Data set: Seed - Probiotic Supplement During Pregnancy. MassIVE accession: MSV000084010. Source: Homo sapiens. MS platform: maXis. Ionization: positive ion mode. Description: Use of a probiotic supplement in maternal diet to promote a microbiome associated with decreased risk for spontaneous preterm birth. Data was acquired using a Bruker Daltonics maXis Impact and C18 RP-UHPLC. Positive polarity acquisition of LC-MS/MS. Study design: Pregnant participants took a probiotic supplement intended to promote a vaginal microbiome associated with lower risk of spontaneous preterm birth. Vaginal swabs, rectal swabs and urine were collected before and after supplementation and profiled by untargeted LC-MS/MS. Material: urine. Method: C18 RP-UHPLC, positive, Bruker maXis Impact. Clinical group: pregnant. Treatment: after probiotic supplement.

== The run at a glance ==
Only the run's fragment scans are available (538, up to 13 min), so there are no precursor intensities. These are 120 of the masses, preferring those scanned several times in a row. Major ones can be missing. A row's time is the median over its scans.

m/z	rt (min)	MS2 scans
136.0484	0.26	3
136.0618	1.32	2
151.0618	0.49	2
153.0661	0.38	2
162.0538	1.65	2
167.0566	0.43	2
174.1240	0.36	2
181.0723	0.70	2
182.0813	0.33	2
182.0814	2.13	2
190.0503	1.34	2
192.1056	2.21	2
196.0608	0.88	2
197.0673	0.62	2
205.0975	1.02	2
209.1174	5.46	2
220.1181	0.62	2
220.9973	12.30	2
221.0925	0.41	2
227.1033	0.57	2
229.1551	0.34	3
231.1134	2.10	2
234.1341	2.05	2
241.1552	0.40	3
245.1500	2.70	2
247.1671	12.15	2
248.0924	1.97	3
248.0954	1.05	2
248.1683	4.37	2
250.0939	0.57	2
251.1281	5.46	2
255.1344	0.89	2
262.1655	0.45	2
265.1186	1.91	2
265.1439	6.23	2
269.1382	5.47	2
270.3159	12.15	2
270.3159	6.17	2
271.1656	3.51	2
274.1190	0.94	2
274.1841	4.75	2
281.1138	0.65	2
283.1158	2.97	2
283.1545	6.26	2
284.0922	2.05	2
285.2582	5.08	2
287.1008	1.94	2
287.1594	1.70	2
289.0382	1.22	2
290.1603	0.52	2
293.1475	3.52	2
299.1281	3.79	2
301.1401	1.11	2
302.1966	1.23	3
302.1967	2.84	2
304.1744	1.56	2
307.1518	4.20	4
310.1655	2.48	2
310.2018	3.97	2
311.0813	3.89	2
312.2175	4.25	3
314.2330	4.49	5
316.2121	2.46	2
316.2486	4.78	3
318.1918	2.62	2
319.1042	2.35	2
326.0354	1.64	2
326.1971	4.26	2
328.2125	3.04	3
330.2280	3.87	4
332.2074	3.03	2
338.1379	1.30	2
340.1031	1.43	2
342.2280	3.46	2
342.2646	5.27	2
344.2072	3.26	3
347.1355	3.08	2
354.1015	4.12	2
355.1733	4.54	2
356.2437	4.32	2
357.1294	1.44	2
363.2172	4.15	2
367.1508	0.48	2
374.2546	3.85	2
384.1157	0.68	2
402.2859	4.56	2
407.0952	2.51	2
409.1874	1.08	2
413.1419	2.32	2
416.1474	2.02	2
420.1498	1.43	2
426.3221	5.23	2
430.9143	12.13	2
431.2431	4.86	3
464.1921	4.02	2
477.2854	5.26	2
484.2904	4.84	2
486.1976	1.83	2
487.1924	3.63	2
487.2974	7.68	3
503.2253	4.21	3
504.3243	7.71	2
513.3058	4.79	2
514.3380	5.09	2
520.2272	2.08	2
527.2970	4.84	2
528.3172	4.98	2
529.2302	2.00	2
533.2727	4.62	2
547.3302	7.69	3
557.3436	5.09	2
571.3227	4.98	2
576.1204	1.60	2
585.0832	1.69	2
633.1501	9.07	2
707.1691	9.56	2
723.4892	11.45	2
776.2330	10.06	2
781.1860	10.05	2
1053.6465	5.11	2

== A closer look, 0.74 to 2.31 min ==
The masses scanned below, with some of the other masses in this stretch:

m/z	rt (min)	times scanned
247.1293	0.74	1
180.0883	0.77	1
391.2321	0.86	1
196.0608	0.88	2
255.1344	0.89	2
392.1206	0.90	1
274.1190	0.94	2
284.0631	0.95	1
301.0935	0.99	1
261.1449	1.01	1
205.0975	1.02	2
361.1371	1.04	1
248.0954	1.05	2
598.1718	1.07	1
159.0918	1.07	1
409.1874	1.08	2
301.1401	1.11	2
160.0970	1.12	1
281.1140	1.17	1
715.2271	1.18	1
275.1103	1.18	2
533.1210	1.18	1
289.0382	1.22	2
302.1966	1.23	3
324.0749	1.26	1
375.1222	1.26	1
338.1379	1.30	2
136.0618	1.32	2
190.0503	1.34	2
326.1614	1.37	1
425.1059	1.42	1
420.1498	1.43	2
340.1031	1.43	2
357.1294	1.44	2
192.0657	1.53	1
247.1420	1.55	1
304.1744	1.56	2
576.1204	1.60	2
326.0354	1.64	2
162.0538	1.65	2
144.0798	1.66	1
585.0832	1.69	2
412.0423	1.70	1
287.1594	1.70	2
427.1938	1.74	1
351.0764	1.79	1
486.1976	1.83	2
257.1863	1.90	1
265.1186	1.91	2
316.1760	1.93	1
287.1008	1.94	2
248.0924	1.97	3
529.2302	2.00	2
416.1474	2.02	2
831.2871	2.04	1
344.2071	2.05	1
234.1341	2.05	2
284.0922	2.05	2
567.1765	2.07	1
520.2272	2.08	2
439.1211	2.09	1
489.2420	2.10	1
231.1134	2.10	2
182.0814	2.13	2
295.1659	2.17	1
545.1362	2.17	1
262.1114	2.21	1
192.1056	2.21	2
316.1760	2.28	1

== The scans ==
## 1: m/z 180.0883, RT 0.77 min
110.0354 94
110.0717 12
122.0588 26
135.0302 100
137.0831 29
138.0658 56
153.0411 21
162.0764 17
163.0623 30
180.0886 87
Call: C7H10N5O+; most likely C7H9N5O as [M+H]+. No structure assigned. Confidence 0.98. Likely class: Imidazopyrimidines.
Peak assignments: 180.0886 precursor | 163.0623 C7H7N4O+ (NH3 lost) | 138.0658 C6H8N3O+ (CH2N2 lost) | 137.0831 C6H9N4+ (HNCO lost) | 135.0302 C5H3N4O+ (C2H7N lost) | 122.0588 C5H6N4+• | 110.0717 C5H8N3+ (C2H2N2O lost) | 110.0354 C4H4N3O+ (C3H6N2 lost)
Chance of each structure for C7H9N5O [M+H]+: CN(C)c1nc2nc[nH]c2c(=O)[nH]1 (32%) | not listed (68%)

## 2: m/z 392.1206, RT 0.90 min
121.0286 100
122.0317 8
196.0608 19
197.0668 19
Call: Unassigned.

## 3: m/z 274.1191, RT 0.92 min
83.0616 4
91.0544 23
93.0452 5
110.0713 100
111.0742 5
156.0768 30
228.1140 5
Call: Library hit: O=C(Cc1ccccc1)NC(Cc1cnc[nH]1)C(=O)O; C14H15N3O3; [M+H]+.
Peak assignments: 228.1140 C13H14N3O+ (CH2O2 lost) | 156.0768 C6H10N3O2+ (*NC(Cc1cnc[nH]1)C(=O)O) | 110.0713 C5H8N3+ histidine immonium | 93.0452 C5H5N2+ | 91.0544 C7H7+ benzyl/tropylium

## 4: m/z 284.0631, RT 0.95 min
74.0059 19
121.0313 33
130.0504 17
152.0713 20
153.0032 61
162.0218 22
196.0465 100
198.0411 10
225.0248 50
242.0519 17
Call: C9H18NO5S2+; most likely C9H17NO5S2 as [M+H]+. No structure assigned. Confidence 0.98. Likely class: Carboxylic acids and derivatives.
Peak assignments: 242.0519 C7H16NO4S2+ (C2H2O lost) | 225.0248 C7H13O4S2+ (C2H5NO lost) | 196.0465 C6H14NO2S2+ (C3H4O3 lost) | 162.0218 C5H8NO3S+ | 153.0032 C4H9O2S2+ | 152.0713 C8H10NO2+ | 130.0504 C5H8NO3+ | 121.0313 C4H9O2S+ | 74.0059 C2H4NS+
Chance of each structure for C9H17NO5S2 [M+H]+: CC(=O)NC(CSCCCS(C)(=O)=O)C(=O)O (in silico) (17%) | not listed (83%)

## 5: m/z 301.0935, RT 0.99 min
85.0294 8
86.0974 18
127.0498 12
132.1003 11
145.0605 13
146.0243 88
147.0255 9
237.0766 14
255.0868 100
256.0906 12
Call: C14H13N4O4+; most likely C14H12N4O4 as [M+H]+. No structure assigned.

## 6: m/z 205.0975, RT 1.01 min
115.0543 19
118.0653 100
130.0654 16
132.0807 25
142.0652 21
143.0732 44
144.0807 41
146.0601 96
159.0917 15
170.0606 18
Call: Tryptophan, C11H12N2O2, [M+H]+, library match (level 2). SMILES NC(Cc1c[nH]c2ccccc12)C(=O)O. Class: Indoles and derivatives.
Peak assignments: 170.0606 C11H8NO+ (H2O + NH3 lost) | 159.0917 C10H11N2+ tryptophan immonium | 146.0601 C9H8NO+ (C2H5NO lost) | 144.0807 C10H10N+ (CH3NO2 lost) | 143.0732 C10H9N+• | 142.0652 C10H8N+ (CH5NO2 lost) | 132.0807 C9H10N+ (*Cc1c[nH]c2ccccc12) | 130.0654 C9H8N+ indolylmethyl (quinolinium) | 118.0653 C8H8N+ (*c1c[nH]c2ccccc12) | 115.0543 C9H7+ (C2H6N2O2 lost)

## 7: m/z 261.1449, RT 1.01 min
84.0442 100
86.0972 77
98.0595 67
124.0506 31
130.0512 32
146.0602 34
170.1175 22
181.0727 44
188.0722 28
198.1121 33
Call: C11H21N2O5+; most likely C11H20N2O5 as [M+H]+. No structure assigned. Confidence 0.92. Likely class: Carboxylic acids and derivatives.
Peak assignments: 198.1121 C10H16NO3+ (CH5NO2 lost) | 181.0727 C9H11NO3+• | 170.1175 C9H16NO2+ (C2H5NO3 lost) | 146.0602 C9H8NO+ | 98.0595 C5H8NO+ | 86.0972 C5H12N+ | 84.0442 C4H6NO+
Chance of each structure for C11H20N2O5 [M+H]+: gamma-Glutamylleucine, CC(C)CC(NC(=O)CCC(N)C(=O)O)C(=O)O (31%) | gamma-Glu-Ile, CCC(C)C(NC(=O)CCC(N)C(=O)O)C(=O)O (28%) | Glu-Leu, CC(C)CC(NC(=O)C(N)CCC(=O)O)C(=O)O (3%) | not listed (38%)

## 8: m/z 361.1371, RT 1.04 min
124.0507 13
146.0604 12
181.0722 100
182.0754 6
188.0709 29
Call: The ion is C14H17N8O4+. Confidence 0.94. Likely class: Imidazopyrimidines.
Peak assignments: 181.0722 C7H9N4O2+ | 146.0604 C9H8NO+ | 124.0507 C5H6N3O+

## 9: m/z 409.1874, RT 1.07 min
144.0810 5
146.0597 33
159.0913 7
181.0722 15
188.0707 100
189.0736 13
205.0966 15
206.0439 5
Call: Elutes with scan 6, and together they fit one molecule, C11H12N2O2, as [M+H]+ there and [2M+H]+ here. So this ion is probably C22H25N4O4+.
Peak assignments: 205.0966 C11H13N2O2+ | 188.0707 C11H10NO2+ | 181.0722 C7H9N4O2+ | 159.0913 C10H11N2+ | 146.0597 C9H8NO+ | 144.0810 C10H10N+

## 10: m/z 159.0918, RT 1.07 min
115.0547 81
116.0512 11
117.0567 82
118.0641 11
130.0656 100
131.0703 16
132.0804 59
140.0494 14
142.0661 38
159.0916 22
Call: C10H11N2+; most likely C10H10N2 as [M+H]+. No structure assigned. Confidence 0.94. Likely class: Indoles and derivatives.
Peak assignments: 159.0916 precursor | 142.0661 C10H8N+ (NH3 lost) | 132.0804 C9H10N+ (HCN lost) | 130.0656 C9H8N+ (CH3N lost) | 117.0567 C8H7N+• | 115.0547 C9H7+ (CH4N2 lost)
Chance of each structure for C10H10N2 [M+H]+: 1,2,3,4-tetrahydropyrrolo[2,3-b]indole, c1ccc2c3c([nH]c2c1)NCC3 (39%) | 3-(aziridin-2-yl)-1H-indole, c1ccc2c(C3CN3)c[nH]c2c1 (10%) | 2-(1H-indol-3-yl)ethanimine, N=CCc1c[nH]c2ccccc12 (6%) | not listed (45%)

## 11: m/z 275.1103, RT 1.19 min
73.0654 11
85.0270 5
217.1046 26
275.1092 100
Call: Ion formula probably C10H20NaO7+. Confidence 0.70.
Peak assignments: 275.1092 precursor | 217.1046 C8H18NaO5+ (C2H2O2 lost) | 85.0270 C2H6NaO2+ | 73.0654 C4H9O+

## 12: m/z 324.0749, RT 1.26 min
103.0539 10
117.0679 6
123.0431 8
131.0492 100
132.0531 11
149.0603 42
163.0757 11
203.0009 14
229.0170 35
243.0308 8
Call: C11H18NO8S+; most likely C11H14O8S as [M+NH4]+. No structure assigned. Confidence 0.91.
Peak assignments: 229.0170 C9H9O5S+ | 203.0009 C7H7O5S+ | 163.0757 C10H11O2+ | 149.0603 C9H9O2+ | 131.0492 C9H7O+ | 103.0539 C8H7+
Chance of each structure for C11H14O8S [M+NH4]+: 4-hydroxy-5-(4-hydroxy-3-sulfooxyphenyl)pentanoic acid, O=C(O)CCC(O)Cc1ccc(O)c(OS(=O)(=O)O)c1 (25%) | 4-Hydroxy-5-(3',4'-dihydroxyphenyl)-valeric acid 4'-sulfate, O=C(O)CCC(O)Cc1ccc(OS(=O)(=O)O)c(O)c1 (7%) | 4-hydroxy-5-(dihydroxyphenyl)-valeric acid-O-sulphate, O=C(CCC(O)Cc1ccc(O)c(O)c1)OS(=O)(=O)O (3%) | not listed (65%)

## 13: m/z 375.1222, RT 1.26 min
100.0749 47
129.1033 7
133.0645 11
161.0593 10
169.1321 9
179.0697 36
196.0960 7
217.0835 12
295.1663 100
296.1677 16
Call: Neutral losses: SO3 to 295.1663. Small ions: 133.0645 C9H9O+.

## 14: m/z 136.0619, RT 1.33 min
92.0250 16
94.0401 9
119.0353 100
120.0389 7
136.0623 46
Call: The ion is C5H6N5+. Confidence 1.00. Likely class: Imidazopyrimidines.
Peak assignments: 136.0623 precursor | 119.0353 C5H3N4+ (NH3 lost) | 94.0401 C4H4N3+ (CH2N2 lost) | 92.0250 C4H2N3+ (CH4N2 lost)

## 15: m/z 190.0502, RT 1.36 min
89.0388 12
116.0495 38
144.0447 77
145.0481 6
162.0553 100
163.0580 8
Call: Kynurenic acid, C10H7NO3, [M+H]+, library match (level 2). SMILES O=C(O)c1cc(=O)c2ccccc2[nH]1 The isomer 1-oxo-1,2-dihydroisoquinoline-3-carboxylic acid (O=C(O)c1cc2ccccc2c(=O)[nH]1) fits about as well. Compound class: Organoheterocyclic compounds > Quinolines and derivatives.
Peak assignments: 162.0553 C9H8NO2+ (CO lost) | 144.0447 C9H6NO+ (CH2O2 lost) | 116.0495 C8H6N+ (C2H2O3 lost) | 89.0388 C7H5+

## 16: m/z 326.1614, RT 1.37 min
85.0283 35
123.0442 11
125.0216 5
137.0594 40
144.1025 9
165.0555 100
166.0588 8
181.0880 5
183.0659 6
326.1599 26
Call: The ion is C16H24NO6+. Confidence 0.97.
Peak assignments: 326.1599 precursor | 183.0659 C9H11O4+ | 165.0555 C9H9O3+ | 144.1025 C7H14NO2+ | 137.0594 C8H9O2+ | 123.0442 C7H7O2+ | 85.0283 C4H5O2+

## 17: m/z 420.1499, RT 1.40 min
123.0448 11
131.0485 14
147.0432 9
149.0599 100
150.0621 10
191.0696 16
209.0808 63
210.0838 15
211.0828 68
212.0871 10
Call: C17H26NO11+; most likely C17H22O11 as [M+NH4]+. No structure assigned. Confidence 0.90.
Peak assignments: 209.0808 C11H13O4+ | 191.0696 C11H11O3+ | 149.0599 C9H9O2+ | 131.0485 C9H7O+ | 123.0448 C7H7O2+
Chance of each structure for C17H22O11 [M+NH4]+: O=C(CCC(O)Cc1ccc(O)c(O)c1)OC1OC(C(=O)O)C(O)C(O)C1O (18%) | O=C(CCC(O)Cc1cc(O)cc(O)c1)OC1OC(C(=O)O)C(O)C(O)C1O (4%) | not listed (78%)

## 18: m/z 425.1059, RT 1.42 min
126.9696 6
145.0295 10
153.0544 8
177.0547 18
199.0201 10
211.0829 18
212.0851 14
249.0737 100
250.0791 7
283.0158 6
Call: Appears at about the same time as scan 17, and together they fit one molecule, C17H22O11, as [M+NH4]+ there and [M+Na]+ here. That would make the ion C17H22NaO11+.
Peak assignments: 249.0737 C11H14NaO5+ | 177.0547 C10H9O3+ | 153.0544 C8H9O3+ | 145.0295 C9H5O2+

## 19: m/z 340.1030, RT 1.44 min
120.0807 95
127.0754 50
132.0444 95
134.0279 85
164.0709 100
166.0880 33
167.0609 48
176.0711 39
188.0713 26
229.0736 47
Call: The ion is C15H18NO8+. Another ion of the same compound would help confirm this. Confidence 0.97.
Peak assignments: 229.0736 C13H11NO3+• | 188.0713 C11H10NO2+ | 176.0711 C10H10NO2+ | 164.0709 C9H10NO2+ | 132.0444 C8H6NO+ | 127.0754 C7H11O2+ | 120.0807 C8H10N+

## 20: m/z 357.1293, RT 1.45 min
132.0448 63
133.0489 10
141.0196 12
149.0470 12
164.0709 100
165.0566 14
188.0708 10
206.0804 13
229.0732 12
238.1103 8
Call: C15H21N2O8+; most likely C15H17NO8 as [M+NH4]+. No structure assigned. Confidence 0.90.
Peak assignments: 229.0732 C13H11NO3+• | 206.0804 C11H12NO3+ | 188.0708 C11H10NO2+ | 165.0566 C12H7N+• | 164.0709 C9H10NO2+ | 149.0470 C8H7NO2+• | 132.0448 C8H6NO+
Chance of each structure for C15H17NO8 [M+NH4]+: 6-Hydroxy-5-methoxyindole glucuronide, COc1cc2cc[nH]c2cc1OC1OC(C(=O)O)C(O)C(O)C1O (10%) | 5-Hydroxy-6-methoxyindole glucuronide, COc1cc2[nH]ccc2cc1OC1OC(C(=O)O)C(O)C(O)C1O (4%) | not listed (86%)

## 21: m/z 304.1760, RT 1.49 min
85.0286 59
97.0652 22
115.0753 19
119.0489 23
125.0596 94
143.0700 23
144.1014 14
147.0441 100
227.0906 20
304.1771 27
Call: acylcarnitine; CAR 7:1;O2; C14H25NO6; [M+H]+.
Peak assignments: 304.1771 precursor | 147.0441 C9H7O2+ | 144.1014 C7H14NO2+ | 143.0700 C7H11O3+ | 125.0596 C7H9O2+ | 119.0489 C8H7O+ | 115.0753 C6H11O2+ | 97.0652 C6H9O+ | 85.0286 C4H5O2+

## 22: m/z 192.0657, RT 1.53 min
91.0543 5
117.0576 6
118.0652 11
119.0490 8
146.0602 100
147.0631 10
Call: Putatively 5-hydroxyindole-3-acetic acid (C10H9NO3, [M+H]+): O=C(O)Cc1c[nH]c2ccc(O)cc12. Compound class: Indoles and derivatives.
Peak assignments: 146.0602 C9H8NO+ (CH2O2 lost) | 119.0490 C8H7O+ (C2H3NO2 lost) | 118.0652 C8H8N+ (C2H2O3 lost) | 91.0543 C7H7+

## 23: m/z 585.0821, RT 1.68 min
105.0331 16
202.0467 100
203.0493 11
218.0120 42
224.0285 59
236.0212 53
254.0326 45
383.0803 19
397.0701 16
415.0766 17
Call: Small ions: 105.0331 C7H5O+. Possible markers: 105.0331 (benzoyl).

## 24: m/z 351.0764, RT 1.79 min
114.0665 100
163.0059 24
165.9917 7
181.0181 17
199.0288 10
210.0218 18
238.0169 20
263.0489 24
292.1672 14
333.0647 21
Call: Ion formula probably C14H15N4O5S+. Confidence 0.63.
Peak assignments: 333.0647 C14H13N4O4S+ (H2O lost) | 263.0489 C12H11N2O3S+ (C2H4N2O2 lost) | 238.0169 C10H8NO4S+ | 210.0218 C9H8NO3S+ | 199.0288 C6H7N4O2S+ | 181.0181 C6H5N4OS+ | 163.0059 C5H7O4S+ | 114.0665 C4H8N3O+

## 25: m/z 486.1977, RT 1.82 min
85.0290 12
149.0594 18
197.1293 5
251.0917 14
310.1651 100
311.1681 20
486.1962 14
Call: C22H32NO11+; most likely C22H31NO11 as [M+H]+. No structure assigned. Confidence 0.94.
Peak assignments: 486.1962 precursor | 310.1651 C16H24NO5+ | 251.0917 C13H15O5+ | 149.0594 C9H9O2+ | 85.0290 C4H5O2+
Chance of each structure for C22H31NO11 [M+H]+: C[N+](C)(C)CC(CC(=O)[O-])OC(=O)CCc1cccc(OC2OC(C(=O)O)C(O)C(O)C2O)c1 (in silico) (15%) | C[N+](C)(C)CC(CC(=O)[O-])OC(=O)CCc1ccccc1OC1OC(C(=O)O)C(O)C(O)C1O (in silico) (4%) | not listed (81%)

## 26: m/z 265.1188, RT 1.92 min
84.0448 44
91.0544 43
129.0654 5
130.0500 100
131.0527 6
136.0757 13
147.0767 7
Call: [M+H]+ of Phenylacetylglutamine (C13H16N2O4); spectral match. NC(=O)CCC(NC(=O)Cc1ccccc1)C(=O)O. Class: Organic acids and derivatives / Carboxylic acids and derivatives.
Peak assignments: 147.0767 C5H11N2O3+ (*NC(CCC(N)=O)C(=O)O) | 136.0757 C8H10NO+ (*NC(=O)Cc1ccccc1) | 130.0500 C5H8NO3+ (*C(CCC(N)=O)C(=O)O) | 129.0654 C5H9N2O2+ | 91.0544 C7H7+ benzyl/tropylium | 84.0448 C4H6NO+

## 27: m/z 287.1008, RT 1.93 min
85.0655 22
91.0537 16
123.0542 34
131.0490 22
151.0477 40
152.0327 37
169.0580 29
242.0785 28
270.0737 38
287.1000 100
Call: Elutes with scan 26, and together they fit one molecule, C13H16N2O4, as [M+H]+ there and [M+Na]+ here. Best structure, with high confidence: Phenylacetylglutamine, NC(=O)CCC(NC(=O)Cc1ccccc1)C(=O)O (C13H16N2O4, [M+Na]+). Confidence 0.90. Likely class: Carboxylic acids and derivatives.
Peak assignments: 287.1000 precursor | 270.0737 C13H13NNaO4+ (NH3 lost) | 242.0785 C12H13NNaO3+ (CH3NO lost) | 169.0580 C5H10N2NaO3+ | 152.0327 C5H7NNaO3+ | 151.0477 C5H8N2NaO2+ | 131.0490 C9H7O+ | 91.0537 C7H7+ benzyl/tropylium | 85.0655 C5H9O+
Chance of each structure for C13H16N2O4 [M+Na]+: Phenylacetylglutamine, NC(=O)CCC(NC(=O)Cc1ccccc1)C(=O)O (90%) | not listed (10%)

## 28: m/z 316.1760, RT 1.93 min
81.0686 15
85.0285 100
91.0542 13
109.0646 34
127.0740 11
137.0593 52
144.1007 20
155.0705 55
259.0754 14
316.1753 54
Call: Fragments are those of a acylcarnitine. Mass fits CAR 8:2;O2, C15H25NO6, as [M+H]+.
Peak assignments: 316.1753 precursor | 155.0705 C8H11O3+ | 137.0593 C8H9O2+ | 109.0646 C7H9O+ | 91.0542 C7H7+ | 85.0285 C4H5O2+

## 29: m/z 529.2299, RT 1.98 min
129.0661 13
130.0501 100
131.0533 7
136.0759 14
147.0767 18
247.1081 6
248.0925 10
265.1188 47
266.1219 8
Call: The ion is C26H33N4O8+. Confidence 1.00. Likely class: Carboxylic acids and derivatives.
Peak assignments: 265.1188 C13H17N2O4+ | 248.0925 C13H14NO4+ | 247.1081 C13H15N2O3+ | 147.0767 C5H11N2O3+ | 136.0759 C8H10NO+ | 130.0501 C5H8NO3+ | 129.0661 C5H9N2O2+

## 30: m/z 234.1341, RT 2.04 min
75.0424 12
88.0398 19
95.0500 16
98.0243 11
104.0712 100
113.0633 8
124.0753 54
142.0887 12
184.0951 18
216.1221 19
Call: Tentatively Methyl pantothenate, COC(=O)CCNC(=O)C(O)C(C)(C)CO (C10H19NO5, [M+H]+). Confidence 0.61. Likely class: Carboxylic acids and derivatives.
Peak assignments: 124.0753 C7H10NO+ | 104.0712 C4H10NO2+ | 98.0243 C4H4NO2+ | 95.0500 C6H7O+ | 88.0398 C3H6NO2+
Chance of each structure for C10H19NO5 [M+H]+: Methyl pantothenate, COC(=O)CCNC(=O)C(O)C(C)(C)CO (61%) | not listed (39%)

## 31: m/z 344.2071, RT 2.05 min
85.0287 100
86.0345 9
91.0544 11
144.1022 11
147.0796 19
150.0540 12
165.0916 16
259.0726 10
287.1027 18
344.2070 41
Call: Fragments are those of a acylcarnitine. Mass fits CAR 10:2;O2, C17H29NO6, as [M+H]+.
Peak assignments: 344.2070 precursor | 165.0916 C10H13O2+ | 144.1022 C7H14NO2+ | 91.0544 C7H7+ | 85.0287 C4H5O2+

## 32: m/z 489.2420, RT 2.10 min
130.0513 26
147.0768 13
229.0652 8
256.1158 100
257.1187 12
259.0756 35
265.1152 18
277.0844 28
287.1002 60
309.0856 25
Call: Elutes with scan 30, and the two masses fit one molecule, C10H19NO5, as [M+H]+ there and [2M+Na]+ here. Tentatively Methyl pantothenate, COC(=O)CCNC(=O)C(O)C(C)(C)CO (C10H19NO5, [2M+Na]+). Confidence 0.59. Likely class: Carboxylic acids and derivatives. Another ion of the same compound would help confirm this.
Peak assignments: 265.1152 C11H18N2NaO4+ | 259.0756 C18H11O2+ | 256.1158 C10H19NNaO5+ | 229.0652 C17H9O+ | 147.0768 C5H11N2O3+

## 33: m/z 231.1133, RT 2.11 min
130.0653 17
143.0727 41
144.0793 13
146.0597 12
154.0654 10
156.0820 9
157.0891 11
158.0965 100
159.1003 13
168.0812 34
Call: Level 2: Tetrahydroharman-3-carboxylic acid | C13H14N2O2 | [M+H]+ | CC1NC(C(=O)O)Cc2c1[nH]c1ccccc21 Stereochemistry is not determined. Compound class: Alkaloids and derivatives / Harmala alkaloids.
Peak assignments: 168.0812 C12H10N+ (CH5NO2 lost) | 158.0965 C11H12N+ (C2H3NO2 lost) | 157.0891 C11H11N+• | 154.0654 C11H8N+ (C2H7NO2 lost) | 146.0597 C9H8NO+ (C4H7NO lost) | 143.0727 C10H9N+• | 130.0653 C9H8N+ indolylmethyl (quinolinium)

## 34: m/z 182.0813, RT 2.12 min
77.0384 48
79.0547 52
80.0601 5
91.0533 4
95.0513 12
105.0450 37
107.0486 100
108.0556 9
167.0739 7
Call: The ion is C9H12NO3+. Confidence 1.00.
Peak assignments: 107.0486 C7H7O+ (C2H5NO2 lost) | 79.0547 C6H7+ | 77.0384 C6H5+

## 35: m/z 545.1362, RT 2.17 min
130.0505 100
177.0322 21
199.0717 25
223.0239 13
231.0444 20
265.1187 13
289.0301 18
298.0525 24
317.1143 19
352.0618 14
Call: C21H29N4O9S2+; most likely C21H28N4O9S2 as [M+H]+. No structure assigned. Confidence 0.96. Likely class: Carboxylic acids and derivatives.
Peak assignments: 298.0525 C8H16N3O5S2+ | 289.0301 C9H9N2O9+ | 265.1187 C13H17N2O4+ | 199.0717 C8H11N2O4+ | 130.0505 C5H8NO3+
Chance of each structure for C21H28N4O9S2 [M+H]+: NC(CSSCC(NC(=O)CCC(NC(=O)Cc1ccccc1)C(=O)O)C(=O)NCC(=O)O)C(=O)O (in silico) (20%) | not listed (80%)

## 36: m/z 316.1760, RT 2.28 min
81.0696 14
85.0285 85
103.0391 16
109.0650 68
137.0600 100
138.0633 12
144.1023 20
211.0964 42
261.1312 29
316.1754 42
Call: Level 3: CAR 8:2;O2 | C15H25NO6 | [M+H]+.
Peak assignments: 316.1754 precursor | 211.0964 C11H15O4+ | 144.1023 C7H14NO2+ | 137.0600 C8H9O2+ | 109.0650 C7H9O+ | 103.0391 C4H7O3+ | 85.0285 C4H5O2+ | 81.0696 C6H9+

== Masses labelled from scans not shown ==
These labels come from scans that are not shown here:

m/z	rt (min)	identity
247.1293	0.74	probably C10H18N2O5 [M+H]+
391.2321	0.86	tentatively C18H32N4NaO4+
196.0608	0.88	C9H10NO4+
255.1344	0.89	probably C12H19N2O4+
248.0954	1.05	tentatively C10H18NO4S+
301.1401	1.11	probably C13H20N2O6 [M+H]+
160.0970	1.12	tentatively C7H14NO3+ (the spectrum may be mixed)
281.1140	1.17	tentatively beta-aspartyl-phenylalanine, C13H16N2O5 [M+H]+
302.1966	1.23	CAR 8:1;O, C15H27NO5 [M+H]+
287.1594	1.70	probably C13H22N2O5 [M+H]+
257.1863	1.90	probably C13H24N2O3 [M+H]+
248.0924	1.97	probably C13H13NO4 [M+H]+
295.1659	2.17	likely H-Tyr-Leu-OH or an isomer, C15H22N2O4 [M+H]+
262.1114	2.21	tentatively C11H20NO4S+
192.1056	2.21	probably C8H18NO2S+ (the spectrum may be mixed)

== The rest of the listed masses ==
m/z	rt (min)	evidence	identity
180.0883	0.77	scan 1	probably C7H9N5O [M+H]+
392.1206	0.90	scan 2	unassigned
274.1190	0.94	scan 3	putatively O=C(Cc1ccccc1)NC(Cc1cnc[nH]1)C(=O)O, C14H15N3O3 [M+H]+
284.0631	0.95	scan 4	probably C9H17NO5S2 [M+H]+
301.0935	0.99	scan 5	probably C14H12N4O4 [M+H]+
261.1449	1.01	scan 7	probably C11H20N2O5 [M+H]+
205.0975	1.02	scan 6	putatively Tryptophan, C11H12N2O2 [M+H]+
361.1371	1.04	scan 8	C14H17N8O4+
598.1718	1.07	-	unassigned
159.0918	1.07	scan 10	probably C10H10N2 [M+H]+
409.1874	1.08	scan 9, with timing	probably [2M+H]+ of the molecule that gives 205.0975 (putatively Tryptophan)
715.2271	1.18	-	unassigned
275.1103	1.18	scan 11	tentatively C10H20NaO7+
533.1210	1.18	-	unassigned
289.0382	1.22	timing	probably [M+H-H2O]+ of the molecule that gives 324.0749 (C11H14O8S)
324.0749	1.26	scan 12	probably C11H14O8S [M+NH4]+
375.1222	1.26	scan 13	unassigned
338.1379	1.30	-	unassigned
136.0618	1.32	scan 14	C5H6N5+
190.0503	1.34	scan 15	putatively Kynurenic acid or an isomer, C10H7NO3 [M+H]+
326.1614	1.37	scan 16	C16H24NO6+
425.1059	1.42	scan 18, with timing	probably [M+Na]+ of the molecule that gives 420.1498 (C17H22O11)
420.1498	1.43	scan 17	probably C17H22O11 [M+NH4]+
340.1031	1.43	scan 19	probably C15H18NO8+
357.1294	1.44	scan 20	probably C15H17NO8 [M+NH4]+
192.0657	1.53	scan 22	putatively 5-hydroxyindole-3-acetic acid, C10H9NO3 [M+H]+
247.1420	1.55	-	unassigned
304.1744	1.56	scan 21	CAR 7:1;O2, C14H25NO6 [M+H]+
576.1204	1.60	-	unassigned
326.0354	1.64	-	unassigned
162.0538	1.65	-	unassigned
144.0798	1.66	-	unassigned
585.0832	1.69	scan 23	unassigned
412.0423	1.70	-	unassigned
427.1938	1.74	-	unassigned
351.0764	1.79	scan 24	tentatively C14H15N4O5S+
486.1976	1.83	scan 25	probably C22H31NO11 [M+H]+
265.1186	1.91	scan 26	putatively Phenylacetylglutamine, C13H16N2O4 [M+H]+
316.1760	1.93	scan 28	CAR 8:2;O2, C15H25NO6 [M+H]+
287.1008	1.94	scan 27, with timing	probably [M+Na]+ of the molecule that gives 265.1186 (putatively Phenylacetylglutamine)
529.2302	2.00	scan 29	C26H33N4O8+
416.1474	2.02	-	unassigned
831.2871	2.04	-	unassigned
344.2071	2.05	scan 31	CAR 10:2;O2, C17H29NO6 [M+H]+
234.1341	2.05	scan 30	tentatively Methyl pantothenate, C10H19NO5 [M+H]+
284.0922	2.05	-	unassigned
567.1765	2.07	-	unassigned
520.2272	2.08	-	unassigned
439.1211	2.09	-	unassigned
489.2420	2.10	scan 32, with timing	probably [2M+Na]+ of the molecule that gives 234.1341 (tentatively Methyl pantothenate)
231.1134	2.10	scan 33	putatively Tetrahydroharman-3-carboxylic acid, C13H14N2O2 [M+H]+
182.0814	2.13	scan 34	C9H12NO3+
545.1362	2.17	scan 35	probably C21H28N4O9S2 [M+H]+
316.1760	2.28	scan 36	CAR 8:2;O2, C15H25NO6 [M+H]+

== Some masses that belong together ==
- At 1.02 min, 2 masses probably come from one molecule, putatively Tryptophan (C11H12N2O2): 205.0975 [M+H]+ and 409.1874 [2M+H]+.
- At 1.26 min, 2 masses probably come from one molecule, C11H14O8S: 324.0749 [M+NH4]+ and 289.0382 [M+H-H2O]+.
- At 1.43 min, 2 masses probably come from one molecule, C17H22O11: 420.1498 [M+NH4]+ and 425.1059 [M+Na]+.
- At 1.91 min, 2 masses probably come from one molecule, putatively Phenylacetylglutamine (C13H16N2O4): 265.1186 [M+H]+ and 287.1008 [M+Na]+.
- At 2.05 min, 2 masses probably come from one molecule, tentatively Methyl pantothenate (C10H19NO5): 234.1341 [M+H]+ and 489.2420 [2M+Na]+.